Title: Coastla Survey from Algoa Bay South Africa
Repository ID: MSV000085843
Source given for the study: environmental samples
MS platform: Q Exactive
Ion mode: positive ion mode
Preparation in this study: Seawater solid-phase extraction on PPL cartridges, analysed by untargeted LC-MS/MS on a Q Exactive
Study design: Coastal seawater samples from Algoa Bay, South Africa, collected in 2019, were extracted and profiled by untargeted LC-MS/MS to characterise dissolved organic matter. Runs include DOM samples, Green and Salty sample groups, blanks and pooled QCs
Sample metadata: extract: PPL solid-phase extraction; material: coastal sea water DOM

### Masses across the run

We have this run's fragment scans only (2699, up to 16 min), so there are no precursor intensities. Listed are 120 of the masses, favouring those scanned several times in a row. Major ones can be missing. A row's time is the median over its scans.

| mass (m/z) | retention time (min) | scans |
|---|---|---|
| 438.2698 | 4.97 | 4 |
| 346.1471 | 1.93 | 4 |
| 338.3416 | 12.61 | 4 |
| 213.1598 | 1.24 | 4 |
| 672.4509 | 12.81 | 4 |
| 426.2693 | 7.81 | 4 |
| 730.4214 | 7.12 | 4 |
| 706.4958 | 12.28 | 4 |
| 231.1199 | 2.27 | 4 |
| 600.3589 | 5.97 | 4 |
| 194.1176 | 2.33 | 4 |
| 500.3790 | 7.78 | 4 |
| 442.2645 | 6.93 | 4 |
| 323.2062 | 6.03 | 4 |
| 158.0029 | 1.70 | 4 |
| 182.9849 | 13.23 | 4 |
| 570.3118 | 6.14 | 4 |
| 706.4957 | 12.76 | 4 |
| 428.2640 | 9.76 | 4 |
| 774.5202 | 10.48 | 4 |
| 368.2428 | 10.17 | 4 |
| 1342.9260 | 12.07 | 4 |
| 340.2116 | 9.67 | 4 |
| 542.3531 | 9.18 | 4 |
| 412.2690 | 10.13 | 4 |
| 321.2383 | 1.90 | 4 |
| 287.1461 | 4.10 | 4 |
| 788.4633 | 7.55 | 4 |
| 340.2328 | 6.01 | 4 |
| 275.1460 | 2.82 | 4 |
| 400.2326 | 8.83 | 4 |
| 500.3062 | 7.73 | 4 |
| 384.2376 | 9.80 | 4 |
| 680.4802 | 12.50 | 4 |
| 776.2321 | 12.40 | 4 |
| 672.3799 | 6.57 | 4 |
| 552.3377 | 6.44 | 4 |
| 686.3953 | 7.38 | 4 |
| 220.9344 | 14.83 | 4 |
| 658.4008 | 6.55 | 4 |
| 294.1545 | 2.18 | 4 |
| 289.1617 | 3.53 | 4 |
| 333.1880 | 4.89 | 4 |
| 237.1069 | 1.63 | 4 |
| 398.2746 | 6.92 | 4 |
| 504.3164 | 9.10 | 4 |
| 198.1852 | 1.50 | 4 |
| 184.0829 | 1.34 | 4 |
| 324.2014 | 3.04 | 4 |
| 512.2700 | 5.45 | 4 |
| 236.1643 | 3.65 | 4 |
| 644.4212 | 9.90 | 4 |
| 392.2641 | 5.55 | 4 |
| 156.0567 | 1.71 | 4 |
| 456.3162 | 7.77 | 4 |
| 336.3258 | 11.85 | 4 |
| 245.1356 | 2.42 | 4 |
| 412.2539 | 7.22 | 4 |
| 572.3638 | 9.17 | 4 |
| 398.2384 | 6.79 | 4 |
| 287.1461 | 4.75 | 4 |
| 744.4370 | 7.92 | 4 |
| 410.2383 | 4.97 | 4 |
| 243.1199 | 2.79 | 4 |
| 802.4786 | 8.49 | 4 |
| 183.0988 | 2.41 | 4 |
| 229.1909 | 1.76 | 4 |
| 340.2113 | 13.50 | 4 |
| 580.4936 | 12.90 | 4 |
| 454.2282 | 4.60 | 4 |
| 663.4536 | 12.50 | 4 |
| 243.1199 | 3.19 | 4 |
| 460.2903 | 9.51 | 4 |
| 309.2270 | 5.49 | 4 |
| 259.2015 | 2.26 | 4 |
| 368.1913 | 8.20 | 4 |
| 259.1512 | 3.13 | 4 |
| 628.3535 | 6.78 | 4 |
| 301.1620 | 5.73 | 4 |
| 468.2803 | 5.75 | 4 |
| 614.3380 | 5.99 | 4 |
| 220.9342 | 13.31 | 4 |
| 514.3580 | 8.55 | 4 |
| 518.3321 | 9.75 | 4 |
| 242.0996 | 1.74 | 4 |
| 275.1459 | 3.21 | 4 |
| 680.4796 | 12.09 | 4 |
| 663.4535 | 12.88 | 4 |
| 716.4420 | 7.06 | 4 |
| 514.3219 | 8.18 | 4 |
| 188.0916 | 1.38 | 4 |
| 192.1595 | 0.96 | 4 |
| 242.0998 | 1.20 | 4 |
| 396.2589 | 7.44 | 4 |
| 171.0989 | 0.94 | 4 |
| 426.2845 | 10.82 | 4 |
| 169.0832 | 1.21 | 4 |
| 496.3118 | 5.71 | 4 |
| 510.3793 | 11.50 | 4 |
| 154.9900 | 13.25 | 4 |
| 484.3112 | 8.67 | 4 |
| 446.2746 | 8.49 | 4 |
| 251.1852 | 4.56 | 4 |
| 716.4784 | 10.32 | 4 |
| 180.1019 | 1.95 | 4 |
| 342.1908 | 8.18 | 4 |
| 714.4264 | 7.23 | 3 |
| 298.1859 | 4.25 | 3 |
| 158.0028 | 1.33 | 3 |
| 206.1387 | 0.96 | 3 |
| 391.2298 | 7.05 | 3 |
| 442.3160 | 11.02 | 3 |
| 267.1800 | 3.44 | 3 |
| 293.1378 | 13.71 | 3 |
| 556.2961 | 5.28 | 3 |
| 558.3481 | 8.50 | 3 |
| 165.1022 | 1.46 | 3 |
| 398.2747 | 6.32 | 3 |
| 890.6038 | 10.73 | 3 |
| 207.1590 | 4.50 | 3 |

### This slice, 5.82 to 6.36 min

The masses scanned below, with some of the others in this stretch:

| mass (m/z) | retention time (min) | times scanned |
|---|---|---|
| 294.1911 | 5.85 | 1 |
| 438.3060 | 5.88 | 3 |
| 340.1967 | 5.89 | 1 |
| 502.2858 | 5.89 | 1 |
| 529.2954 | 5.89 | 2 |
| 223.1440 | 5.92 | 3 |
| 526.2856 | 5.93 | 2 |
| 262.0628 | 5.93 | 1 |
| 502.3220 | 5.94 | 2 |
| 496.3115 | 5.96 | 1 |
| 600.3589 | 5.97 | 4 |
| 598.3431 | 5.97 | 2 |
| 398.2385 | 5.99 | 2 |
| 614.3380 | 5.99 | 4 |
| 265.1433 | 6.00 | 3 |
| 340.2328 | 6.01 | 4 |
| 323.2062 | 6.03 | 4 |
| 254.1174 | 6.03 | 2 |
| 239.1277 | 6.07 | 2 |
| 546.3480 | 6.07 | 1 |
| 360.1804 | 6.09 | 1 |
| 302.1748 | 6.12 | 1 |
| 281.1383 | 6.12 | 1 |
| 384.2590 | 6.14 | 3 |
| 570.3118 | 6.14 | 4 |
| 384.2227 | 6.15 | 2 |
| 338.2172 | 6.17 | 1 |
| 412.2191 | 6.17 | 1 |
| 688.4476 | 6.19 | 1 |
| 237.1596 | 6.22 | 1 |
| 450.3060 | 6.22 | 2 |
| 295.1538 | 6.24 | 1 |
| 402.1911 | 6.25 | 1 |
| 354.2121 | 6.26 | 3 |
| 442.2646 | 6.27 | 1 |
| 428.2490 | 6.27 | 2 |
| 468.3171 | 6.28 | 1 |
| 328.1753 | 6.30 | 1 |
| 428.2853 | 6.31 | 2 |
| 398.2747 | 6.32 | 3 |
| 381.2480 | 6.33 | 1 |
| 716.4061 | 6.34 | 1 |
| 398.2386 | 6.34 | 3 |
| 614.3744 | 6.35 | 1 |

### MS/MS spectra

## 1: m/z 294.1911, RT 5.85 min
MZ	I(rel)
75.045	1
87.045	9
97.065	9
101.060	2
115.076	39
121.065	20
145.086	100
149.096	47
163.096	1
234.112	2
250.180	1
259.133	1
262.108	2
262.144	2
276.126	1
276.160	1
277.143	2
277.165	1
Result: C13H28NO6+; most likely C13H24O6 as [M+NH4]+. No structure assigned.
Peak formulas, by exact mass:
87.045 = C4H7O2+
97.065 = C6H9O+
115.076 = C6H11O2+
121.065 = C8H9O+
145.086 = C7H13O3+
149.096 = C10H13O+

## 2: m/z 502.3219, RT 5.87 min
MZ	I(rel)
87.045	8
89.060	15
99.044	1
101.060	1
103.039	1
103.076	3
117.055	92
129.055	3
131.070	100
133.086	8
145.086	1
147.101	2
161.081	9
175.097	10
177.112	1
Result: C22H48NO11+; most likely C22H44O11 as [M+NH4]+. No structure assigned.
Possible structures for C22H44O11 [M+NH4]+ (probability):
COC(=O)COCCOCCOCCOCCOCCOCCOCCOCCOC(C)C 0.23
CCOCCOCCOCCOCCOCCOCCOCCOCCOCCC(=O)OC 0.18
CCOC(=O)CCOCCOCCOCCOCCOCCOCCOCCOCCOC 0.09
other 0.50
Peak formulas, by exact mass:
87.045 = C4H7O2+
89.060 = C4H9O2+
117.055 = C5H9O3+
131.070 = C6H11O3+
133.086 = C6H13O3+
161.081 = C7H13O4+
175.097 = C8H15O4+

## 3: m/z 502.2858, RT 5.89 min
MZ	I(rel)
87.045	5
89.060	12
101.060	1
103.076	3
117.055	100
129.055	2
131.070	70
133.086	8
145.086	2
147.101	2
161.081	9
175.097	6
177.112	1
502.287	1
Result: C21H44NO12+; most likely C21H40O12 as [M+NH4]+. No structure assigned. Likely class: Carboxylic acids and derivatives.
Possible structures for C21H40O12 [M+NH4]+ (probability):
CCOC(=O)COCCOCCOCCOCCOCCOCCOCCOCC(=O)OC (in silico) 0.20
other 0.80
Peak formulas, by exact mass:
87.045 = C4H7O2+
89.060 = C4H9O2+
117.055 = C5H9O3+
131.070 = C6H11O3+
133.086 = C6H13O3+
161.081 = C7H13O4+
175.097 = C8H15O4+
502.287 = C21H44NO12+ (precursor)

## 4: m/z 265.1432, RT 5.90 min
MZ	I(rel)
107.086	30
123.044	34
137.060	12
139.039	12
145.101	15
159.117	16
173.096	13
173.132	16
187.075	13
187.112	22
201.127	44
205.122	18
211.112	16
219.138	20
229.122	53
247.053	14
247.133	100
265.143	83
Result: The ion is C15H21O4+. Likely class: Prenol lipids.
Peak formulas, by exact mass:
107.086 = C8H11+
123.044 = C7H7O2+
137.060 = C8H9O2+
139.039 = C7H7O3+
145.101 = C11H13+
159.117 = C12H15+
173.096 = C12H13O+ loss of C3H8O3
173.132 = C13H17+ loss of C2H4O4
187.075 = C12H11O2+
187.112 = C13H15O+ loss of C2H6O3
201.127 = C14H17O+ loss of CH2O2 + H2O
211.112 = C15H15O+ loss of 3 H2O
219.138 = C14H19O2+ loss of CH2O2
229.122 = C15H17O2+ loss of 2 H2O
247.133 = C15H19O3+ loss of H2O
265.143 = C15H21O4+ (precursor)

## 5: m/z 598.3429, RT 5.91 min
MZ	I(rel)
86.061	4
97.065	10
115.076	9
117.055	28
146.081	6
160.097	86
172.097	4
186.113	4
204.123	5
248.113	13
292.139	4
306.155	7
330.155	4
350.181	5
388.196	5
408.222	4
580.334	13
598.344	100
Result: Ion formula probably C27H52NO13+. Another ion of the same compound would help confirm this.
Peak formulas, by exact mass:
86.061 = C4H8NO+
97.065 = C6H9O+
115.076 = C6H11O2+
117.055 = C5H9O3+
146.081 = C6H12NO3+
160.097 = C7H14NO3+
172.097 = C8H14NO3+
186.113 = C9H16NO3+
204.123 = C9H18NO4+
248.113 = C10H18NO6+
292.139 = C12H22NO7+
306.155 = C13H24NO7+
350.181 = C15H28NO8+
580.334 = C27H50NO12+ loss of H2O
598.344 = C27H52NO13+ (precursor)

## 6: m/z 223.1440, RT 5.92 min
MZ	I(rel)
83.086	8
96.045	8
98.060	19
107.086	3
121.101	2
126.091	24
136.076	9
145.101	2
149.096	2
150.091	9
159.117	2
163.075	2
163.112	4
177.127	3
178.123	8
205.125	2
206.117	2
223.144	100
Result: The ion is C12H19N2O2+.
Peak formulas, by exact mass:
83.086 = C6H11+
96.045 = C5H6NO+
98.060 = C5H8NO+
107.086 = C8H11+
121.101 = C9H13+
126.091 = C7H12NO+ loss of C5H7NO
136.076 = C8H10NO+ loss of C4H9NO
145.101 = C11H13+ loss of CH6N2O2
149.096 = C10H13O+ loss of C2H6N2O
150.091 = C9H12NO+ loss of C3H7NO
163.075 = C10H11O2+ loss of C2H8N2
163.112 = C11H15O+ loss of CH4N2O
178.123 = C11H16NO+ loss of CH3NO
206.117 = C12H16NO2+ loss of NH3
223.144 = C12H19N2O2+ (precursor)

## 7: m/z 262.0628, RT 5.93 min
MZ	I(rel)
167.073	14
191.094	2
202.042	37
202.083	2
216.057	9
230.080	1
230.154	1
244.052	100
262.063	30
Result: [M+H]+ of C14H12ClNO2, probably 3-(4-chlorophenyl)-3-pyridin-2-ylpropanoic acid, O=C(O)CC(c1ccc(Cl)cc1)c1ccccn1. Likely class: Phenylpropanoic acids.
Possible structures for C14H12ClNO2 [M+H]+ (probability):
3-(4-chlorophenyl)-3-pyridin-2-ylpropanoic acid, O=C(O)CC(c1ccc(Cl)cc1)c1ccccn1 0.79
other 0.21
Peak formulas, by exact mass:
167.073 = C12H9N+•
202.042 = C12H9ClN+ (*C(c1ccc(Cl)cc1)c1ccccn1)
216.057 = C13H11ClN+ loss of CH2O2
244.052 = C14H11ClNO+ loss of H2O
262.063 = C14H13ClNO2+ (precursor)

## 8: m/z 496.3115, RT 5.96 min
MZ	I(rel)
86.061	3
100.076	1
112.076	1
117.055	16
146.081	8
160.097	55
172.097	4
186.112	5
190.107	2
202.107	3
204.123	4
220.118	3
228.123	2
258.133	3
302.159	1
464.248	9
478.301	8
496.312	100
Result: The ion is C23H46NO10+.
Peak formulas, by exact mass:
86.061 = C4H8NO+
117.055 = C5H9O3+
146.081 = C6H12NO3+
160.097 = C7H14NO3+
172.097 = C8H14NO3+
186.112 = C9H16NO3+
202.107 = C9H16NO4+
204.123 = C9H18NO4+
220.118 = C9H18NO5+
258.133 = C12H20NO5+
478.301 = C23H44NO9+ loss of H2O
496.312 = C23H46NO10+ (precursor)

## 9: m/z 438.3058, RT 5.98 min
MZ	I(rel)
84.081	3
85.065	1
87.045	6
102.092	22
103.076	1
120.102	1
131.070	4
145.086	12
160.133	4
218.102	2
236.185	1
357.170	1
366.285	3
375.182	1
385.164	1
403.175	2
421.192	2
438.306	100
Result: The ion is best explained as C21H44NO8+.
Peak formulas, by exact mass:
84.081 = C5H10N+
85.065 = C5H9O+
87.045 = C4H7O2+
102.092 = C5H12NO+
103.076 = C5H11O2+
120.102 = C5H14NO2+
131.070 = C6H11O3+
145.086 = C7H13O3+
160.133 = C8H18NO2+
218.102 = C9H16NO5+
236.185 = C11H26NO4+
366.285 = C18H40NO6+ loss of C3H4O2
438.306 = C21H44NO8+ (precursor)

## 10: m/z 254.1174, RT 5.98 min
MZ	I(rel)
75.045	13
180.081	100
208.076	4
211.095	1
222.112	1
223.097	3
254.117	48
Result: The ion is C16H16NO2+.
Peak formulas, by exact mass:
75.045 = C3H7O2+
180.081 = C13H10N+ loss of C3H6O2
254.117 = C16H16NO2+ (precursor)

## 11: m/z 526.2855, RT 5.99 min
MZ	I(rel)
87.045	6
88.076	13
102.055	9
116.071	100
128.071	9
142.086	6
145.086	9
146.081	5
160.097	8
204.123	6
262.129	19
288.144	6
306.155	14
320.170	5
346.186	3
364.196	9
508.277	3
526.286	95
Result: The ion is best explained as C23H44NO12+.
Peak formulas, by exact mass:
87.045 = C4H7O2+
88.076 = C4H10NO+
102.055 = C4H8NO2+
116.071 = C5H10NO2+
128.071 = C6H10NO2+
142.086 = C7H12NO2+
145.086 = C7H13O3+
146.081 = C6H12NO3+
160.097 = C7H14NO3+
204.123 = C9H18NO4+
262.129 = C11H20NO6+
288.144 = C13H22NO6+
306.155 = C13H24NO7+
364.196 = C16H30NO8+
526.286 = C23H44NO12+ (precursor)

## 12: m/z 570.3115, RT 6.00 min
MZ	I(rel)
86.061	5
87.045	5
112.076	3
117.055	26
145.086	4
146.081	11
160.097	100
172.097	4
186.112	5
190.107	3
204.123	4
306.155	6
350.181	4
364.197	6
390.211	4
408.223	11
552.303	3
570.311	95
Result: Precursor ion composition C25H48NO13+; no structure assigned.
Peak formulas, by exact mass:
86.061 = C4H8NO+
87.045 = C4H7O2+
117.055 = C5H9O3+
146.081 = C6H12NO3+
160.097 = C7H14NO3+
172.097 = C8H14NO3+
186.112 = C9H16NO3+
204.123 = C9H18NO4+
306.155 = C13H24NO7+
364.197 = C16H30NO8+
408.223 = C18H34NO9+
570.311 = C25H48NO13+ (precursor)

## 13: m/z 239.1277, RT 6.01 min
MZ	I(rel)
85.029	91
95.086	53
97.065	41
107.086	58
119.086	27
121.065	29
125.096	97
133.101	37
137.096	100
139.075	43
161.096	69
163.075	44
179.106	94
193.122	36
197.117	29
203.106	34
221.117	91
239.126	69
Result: Precursor loses H2O to 221.117, CH2O2 to 193.122, C2H4O2 to 179.106, C5H8O4 to 107.086. Fragments with one fitting formula: 161.096 C11H13O+, 137.096 C9H13O+, 133.101 C10H13+, 125.096 C8H13O+, 121.065 C8H9O+, 119.086 C9H11+, 107.086 C8H11+, 97.065 C6H9O+, 95.086 C7H11+, 85.029 C4H5O2+.

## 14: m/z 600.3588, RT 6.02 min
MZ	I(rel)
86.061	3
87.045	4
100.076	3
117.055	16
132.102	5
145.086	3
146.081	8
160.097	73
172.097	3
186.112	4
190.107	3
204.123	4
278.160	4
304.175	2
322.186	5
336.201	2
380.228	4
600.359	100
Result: Tentative formulas, best first: C27H54NO13+ 0.75; C31H56NO6P2+ 0.20. Under C27H54NO13+: assigned product ions: 380.228 C17H34NO8+, 322.186 C14H28NO7+, 278.160 C12H24NO6+, 204.123 C9H18NO4+, 190.107 C8H16NO4+, 186.112 C9H16NO3+, 172.097 C8H14NO3+, 160.097 C7H14NO3+, 146.081 C6H12NO3+, 145.086 C7H13O3+, 132.102 C6H14NO2+, 117.055 C5H9O3+, 87.045 C4H7O2+, 86.061 C4H8NO+.

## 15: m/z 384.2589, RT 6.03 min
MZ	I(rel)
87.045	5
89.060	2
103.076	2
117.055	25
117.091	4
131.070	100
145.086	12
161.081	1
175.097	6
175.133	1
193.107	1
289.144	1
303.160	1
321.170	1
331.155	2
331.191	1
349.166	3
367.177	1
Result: C17H38NO8+; most likely C17H34O8 as [M+NH4]+. No structure assigned.
Peak formulas, by exact mass:
87.045 = C4H7O2+
117.055 = C5H9O3+
117.091 = C6H13O2+
131.070 = C6H11O3+
145.086 = C7H13O3+
175.097 = C8H15O4+

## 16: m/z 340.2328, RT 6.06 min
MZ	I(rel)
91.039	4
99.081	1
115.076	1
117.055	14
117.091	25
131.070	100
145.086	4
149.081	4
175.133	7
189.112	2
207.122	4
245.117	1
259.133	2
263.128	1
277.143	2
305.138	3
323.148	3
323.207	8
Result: C15H34NO7+; most likely C15H30O7 as [M+NH4]+. No structure assigned.
Peak formulas, by exact mass:
117.055 = C5H9O3+
117.091 = C6H13O2+
131.070 = C6H11O3+
145.086 = C7H13O3+
175.133 = C9H19O3+
323.207 = C15H31O7+ loss of NH3

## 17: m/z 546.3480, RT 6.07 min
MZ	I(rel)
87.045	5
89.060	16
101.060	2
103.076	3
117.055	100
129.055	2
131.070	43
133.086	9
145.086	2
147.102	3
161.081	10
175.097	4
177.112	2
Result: C24H52NO12+; most likely C24H48O12 as [M+NH4]+. No structure assigned.
Possible structures for C24H48O12 [M+NH4]+ (probability):
COC(=O)COCCOCCOCCOCCOCCOCCOCCOCCOCCOC(C)C 0.14
CCOC(=O)CCOCCOCCOCCOCCOCCOCCOCCOCCOCCOC 0.13
CCOCCOCCOCCOCCOCCOCCOCCOCCOCCOCCC(=O)OC 0.08
other 0.65
Peak formulas, by exact mass:
87.045 = C4H7O2+
89.060 = C4H9O2+
117.055 = C5H9O3+
131.070 = C6H11O3+
133.086 = C6H13O3+
161.081 = C7H13O4+

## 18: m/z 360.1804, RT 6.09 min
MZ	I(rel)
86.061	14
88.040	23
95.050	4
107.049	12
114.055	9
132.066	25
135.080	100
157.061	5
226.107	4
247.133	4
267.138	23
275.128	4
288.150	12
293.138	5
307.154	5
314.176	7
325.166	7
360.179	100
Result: C20H26NO5+; most likely C20H25NO5 as [M+H]+. No structure assigned.
Possible structures for C20H25NO5 [M+H]+ (probability):
CC(C)(c1ccc(O)cc1)c1ccc(OCC(O)CNCC(=O)O)cc1 (in silico) 0.16
other 0.84
Peak formulas, by exact mass:
86.061 = C4H8NO+
88.040 = C3H6NO2+
107.049 = C7H7O+
114.055 = C5H8NO2+
132.066 = C5H10NO3+
135.080 = C9H11O+
226.107 = C11H16NO4+
267.138 = C18H19O2+ loss of C2H7NO3
275.128 = C16H19O4+ loss of C4H7NO
293.138 = C16H21O5+ loss of C4H5N
307.154 = C17H23O5+ loss of C3H3N
314.176 = C19H24NO3+ loss of CH2O2
360.179 = C20H26NO5+ (precursor)

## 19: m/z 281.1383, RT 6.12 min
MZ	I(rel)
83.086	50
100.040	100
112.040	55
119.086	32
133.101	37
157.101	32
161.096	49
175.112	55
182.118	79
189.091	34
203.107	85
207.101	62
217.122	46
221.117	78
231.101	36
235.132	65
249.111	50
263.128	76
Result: Precursor loses H2O to 263.128, CH2O2 to 235.132, C2H4O2 to 221.117, CH2O2 + H2O to 217.122. Fragments with one fitting formula: 161.096 C11H13O+, 157.101 C12H13+, 133.101 C10H13+, 119.086 C9H11+, 100.040 C4H6NO2+, 83.086 C6H11+.

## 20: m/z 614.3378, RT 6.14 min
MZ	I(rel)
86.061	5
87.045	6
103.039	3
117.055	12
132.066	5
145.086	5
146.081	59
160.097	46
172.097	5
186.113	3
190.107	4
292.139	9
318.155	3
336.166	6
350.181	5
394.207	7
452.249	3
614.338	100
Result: Tentative formulas, best first: C27H52NO14+ 0.88. Under C27H52NO14+: fragment formulas: 452.249 C20H38NO10+, 394.207 C17H32NO9+, 350.181 C15H28NO8+, 336.166 C14H26NO8+, 318.155 C14H24NO7+, 292.139 C12H22NO7+, 190.107 C8H16NO4+, 186.113 C9H16NO3+, 172.097 C8H14NO3+, 160.097 C7H14NO3+, 145.086 C7H13O3+, 117.055 C5H9O3+, 103.039 C4H7O3+, 87.045 C4H7O2+.

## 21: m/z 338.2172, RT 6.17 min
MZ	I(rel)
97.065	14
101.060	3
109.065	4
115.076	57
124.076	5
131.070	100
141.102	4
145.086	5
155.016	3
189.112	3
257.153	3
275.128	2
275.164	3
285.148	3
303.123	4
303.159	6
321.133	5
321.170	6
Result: C15H32NO7+; most likely C15H28O7 as [M+NH4]+. No structure assigned.
Peak formulas, by exact mass:
97.065 = C6H9O+
115.076 = C6H11O2+
131.070 = C6H11O3+
145.086 = C7H13O3+

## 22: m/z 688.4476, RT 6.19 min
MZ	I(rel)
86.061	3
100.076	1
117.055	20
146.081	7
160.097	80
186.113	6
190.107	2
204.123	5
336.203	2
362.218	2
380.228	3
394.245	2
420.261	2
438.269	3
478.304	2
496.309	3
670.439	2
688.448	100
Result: Fragments with one fitting formula: 160.097 C7H14NO3+, 146.081 C6H12NO3+, 117.055 C5H9O3+.

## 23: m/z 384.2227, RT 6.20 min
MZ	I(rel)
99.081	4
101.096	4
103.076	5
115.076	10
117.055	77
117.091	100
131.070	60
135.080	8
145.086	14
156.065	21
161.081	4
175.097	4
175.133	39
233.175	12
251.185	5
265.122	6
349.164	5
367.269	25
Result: Ion formula probably C16H34NO9+.
Peak formulas, by exact mass:
99.081 = C6H11O+
103.076 = C5H11O2+
115.076 = C6H11O2+
117.055 = C5H9O3+
117.091 = C6H13O2+
131.070 = C6H11O3+
135.080 = C9H11O+
145.086 = C7H13O3+
156.065 = C7H10NO3+
175.097 = C8H15O4+
175.133 = C9H19O3+
233.175 = C12H25O4+
251.185 = C12H27O5+

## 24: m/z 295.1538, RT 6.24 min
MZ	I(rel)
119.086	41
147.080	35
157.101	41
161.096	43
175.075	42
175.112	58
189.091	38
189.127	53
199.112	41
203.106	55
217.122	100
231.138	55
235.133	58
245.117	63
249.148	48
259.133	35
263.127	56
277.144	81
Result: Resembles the [M+H]+ spectrum of parthenolide (C=C1C(=O)OC2C1CCC(C)=CCCC1(C)OC21, m/z 249.1485); the precursor differs by +CH2O2. That gives C16H22O5 ([M+H]+). Treat the relationship as a lead only.
Peak formulas, by exact mass:
119.086 = C9H11+
147.080 = C10H11O+
157.101 = C12H13+
161.096 = C11H13O+
175.075 = C11H11O2+
175.112 = C12H15O+
189.091 = C12H13O2+
189.127 = C13H17O+
203.106 = C13H15O2+ loss of C3H8O3
217.122 = C14H17O2+ loss of C2H6O3
231.138 = C15H19O2+ loss of CH2O2 + H2O
235.133 = C14H19O3+ loss of C2H4O2
249.148 = C15H21O3+ loss of CH2O2
259.133 = C16H19O3+ loss of 2 H2O
277.144 = C16H21O4+ loss of H2O

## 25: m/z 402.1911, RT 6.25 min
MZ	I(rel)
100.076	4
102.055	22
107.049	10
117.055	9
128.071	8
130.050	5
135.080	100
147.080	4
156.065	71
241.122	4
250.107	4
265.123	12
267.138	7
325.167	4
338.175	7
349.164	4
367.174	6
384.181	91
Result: C22H28NO6+; most likely C22H27NO6 as [M+H]+. No structure assigned.
Peak formulas, by exact mass:
100.076 = C5H10NO+
102.055 = C4H8NO2+
107.049 = C7H7O+
117.055 = C5H9O3+
128.071 = C6H10NO2+
130.050 = C5H8NO3+
135.080 = C9H11O+
147.080 = C10H11O+
156.065 = C7H10NO3+
241.122 = C16H17O2+
250.107 = C13H16NO4+
265.123 = C18H17O2+
267.138 = C18H19O2+
338.175 = C21H24NO3+ loss of CH2O2 + H2O
384.181 = C22H26NO5+ loss of H2O

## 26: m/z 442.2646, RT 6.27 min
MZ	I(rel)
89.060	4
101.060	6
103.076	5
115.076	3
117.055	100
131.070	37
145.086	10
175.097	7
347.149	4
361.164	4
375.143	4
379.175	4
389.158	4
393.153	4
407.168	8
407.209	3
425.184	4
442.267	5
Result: C19H40NO10+; most likely C19H36O10 as [M+NH4]+. No structure assigned.
Peak formulas, by exact mass:
101.060 = C5H9O2+
103.076 = C5H11O2+
117.055 = C5H9O3+
131.070 = C6H11O3+
145.086 = C7H13O3+
175.097 = C8H15O4+
442.267 = C19H40NO10+ (precursor)

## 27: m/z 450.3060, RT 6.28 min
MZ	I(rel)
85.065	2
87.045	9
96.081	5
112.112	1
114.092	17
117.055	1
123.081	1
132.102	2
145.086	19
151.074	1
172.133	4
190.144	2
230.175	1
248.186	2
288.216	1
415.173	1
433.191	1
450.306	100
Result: Tentative formulas, best first: C22H44NO8+ 0.79. Under C22H44NO8+: peaks explained: 288.216 C15H30NO4+, 248.186 C12H26NO4+, 230.175 C12H24NO3+, 190.144 C9H20NO3+, 172.133 C9H18NO2+, 145.086 C7H13O3+, 117.055 C5H9O3+, 87.045 C4H7O2+, 85.065 C5H9O+.

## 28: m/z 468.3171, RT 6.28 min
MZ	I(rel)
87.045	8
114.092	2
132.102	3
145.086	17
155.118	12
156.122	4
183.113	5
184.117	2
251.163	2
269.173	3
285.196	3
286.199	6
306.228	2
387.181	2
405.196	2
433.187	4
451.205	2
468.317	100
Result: Fragments with one fitting formula: 155.118 C8H15N2O+, 145.086 C7H13O3+, 132.102 C6H14NO2+, 114.092 C6H12NO+, 87.045 C4H7O2+.

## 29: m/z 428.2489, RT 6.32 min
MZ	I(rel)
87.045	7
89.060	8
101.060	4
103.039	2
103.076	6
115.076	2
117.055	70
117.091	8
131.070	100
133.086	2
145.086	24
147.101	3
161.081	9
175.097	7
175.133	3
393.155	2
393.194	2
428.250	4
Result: C18H38NO10+; most likely C18H34O10 as [M+NH4]+. No structure assigned. Likely class: Carboxylic acids and derivatives.
Possible structures for C18H34O10 [M+NH4]+ (probability):
CCOC(=O)COCCOCCOCCOCCOCCOCC(=O)OCC 0.23
COC(=O)CCOCCOCCOCCOCCOCCOCCC(=O)OC 0.08
O=CCOCCOCCOCCOCCOCCOCCOCCOCC=O 0.06
CCOC(=O)CCOCCOCCOCCOCCOCCOCC(=O)OC 0.03
other 0.60
Peak formulas, by exact mass:
87.045 = C4H7O2+
89.060 = C4H9O2+
101.060 = C5H9O2+
103.076 = C5H11O2+
117.055 = C5H9O3+
117.091 = C6H13O2+
131.070 = C6H11O3+
145.086 = C7H13O3+
161.081 = C7H13O4+
175.097 = C8H15O4+
428.250 = C18H38NO10+ (precursor)

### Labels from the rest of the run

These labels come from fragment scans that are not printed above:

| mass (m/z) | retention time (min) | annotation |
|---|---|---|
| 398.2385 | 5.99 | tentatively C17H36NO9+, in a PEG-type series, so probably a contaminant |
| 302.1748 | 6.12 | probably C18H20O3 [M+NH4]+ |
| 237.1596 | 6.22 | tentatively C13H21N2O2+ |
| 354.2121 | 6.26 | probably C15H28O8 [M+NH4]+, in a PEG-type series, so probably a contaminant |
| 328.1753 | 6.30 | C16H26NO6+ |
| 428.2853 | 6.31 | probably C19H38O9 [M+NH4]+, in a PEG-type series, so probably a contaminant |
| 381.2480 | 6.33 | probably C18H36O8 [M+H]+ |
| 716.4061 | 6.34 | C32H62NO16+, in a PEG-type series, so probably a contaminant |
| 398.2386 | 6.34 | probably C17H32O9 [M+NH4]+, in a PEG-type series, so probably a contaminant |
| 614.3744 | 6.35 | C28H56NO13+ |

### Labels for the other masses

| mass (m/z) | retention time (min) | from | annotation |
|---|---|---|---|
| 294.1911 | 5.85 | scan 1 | probably C13H24O6 [M+NH4]+ |
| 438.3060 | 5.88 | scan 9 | C21H44NO8+ |
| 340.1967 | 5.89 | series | probably a PEG-type polymer or detergent, one of a series 44.026 Da apart in neutral mass |
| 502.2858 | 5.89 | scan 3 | probably C21H40O12 [M+NH4]+ |
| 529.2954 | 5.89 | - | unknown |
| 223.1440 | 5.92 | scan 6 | C12H19N2O2+ |
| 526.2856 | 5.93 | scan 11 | C23H44NO12+, in a PEG-type series, so probably a contaminant |
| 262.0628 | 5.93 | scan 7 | likely 3-(4-chlorophenyl)-3-pyridin-2-ylpropanoic acid, C14H12ClNO2 [M+H]+ |
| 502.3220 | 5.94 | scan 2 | probably C22H44O11 [M+NH4]+, in a PEG-type series, so probably a contaminant |
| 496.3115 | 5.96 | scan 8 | C23H46NO10+ |
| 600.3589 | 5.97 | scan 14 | unknown |
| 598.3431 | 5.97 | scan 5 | tentatively C27H52NO13+ |
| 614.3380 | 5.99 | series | probably a PEG-type polymer or detergent, one of a series 44.026 Da apart in neutral mass |
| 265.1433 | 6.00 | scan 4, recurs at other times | C15H21O4+ (perhaps background, or a peak's tail) |
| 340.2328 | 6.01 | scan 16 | probably C15H30O7 [M+NH4]+, in a PEG-type series, so probably a contaminant |
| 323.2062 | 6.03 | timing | probably [M+H]+ of the molecule that gives 340.2328 (C15H30O7), in a PEG-type series, so probably a contaminant |
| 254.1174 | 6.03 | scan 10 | C16H16NO2+ |
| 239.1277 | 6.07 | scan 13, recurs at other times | unknown (perhaps background, or a peak's tail) |
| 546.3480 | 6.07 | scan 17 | probably C24H48O12 [M+NH4]+, in a PEG-type series, so probably a contaminant |
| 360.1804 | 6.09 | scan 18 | probably C20H25NO5 [M+H]+ |
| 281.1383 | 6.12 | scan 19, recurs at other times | unknown (perhaps background, or a peak's tail) |
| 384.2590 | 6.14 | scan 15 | probably C17H34O8 [M+NH4]+, in a PEG-type series, so probably a contaminant |
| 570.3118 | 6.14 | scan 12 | C25H48NO13+, in a PEG-type series, so probably a contaminant |
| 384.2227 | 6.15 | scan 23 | tentatively C16H34NO9+, in a PEG-type series, so probably a contaminant |
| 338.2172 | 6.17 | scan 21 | probably C15H28O7 [M+NH4]+ |
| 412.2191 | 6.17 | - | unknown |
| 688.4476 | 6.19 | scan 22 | unknown |
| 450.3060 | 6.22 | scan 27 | unknown |
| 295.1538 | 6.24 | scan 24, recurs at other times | probably C16H22O5 [M+H]+ (perhaps background, or a peak's tail) |
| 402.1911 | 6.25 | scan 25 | probably C22H27NO6 [M+H]+ |
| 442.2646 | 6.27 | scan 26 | probably C19H36O10 [M+NH4]+, in a PEG-type series, so probably a contaminant |
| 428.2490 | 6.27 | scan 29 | probably C18H34O10 [M+NH4]+, in a PEG-type series, so probably a contaminant |
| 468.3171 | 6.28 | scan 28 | unknown |
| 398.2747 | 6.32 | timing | probably [M+NH4]+ of the molecule that gives 381.2480 (C18H36O8) |

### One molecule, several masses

- At 6.01 min, 2 masses probably come from one molecule, C15H30O7, in a PEG-type series, so probably a contaminant: 340.2328 [M+NH4]+ and 323.2062 [M+H]+.
- At 6.33 min, 2 masses probably come from one molecule, C18H36O8: 381.2480 [M+H]+ and 398.2747 [M+NH4]+.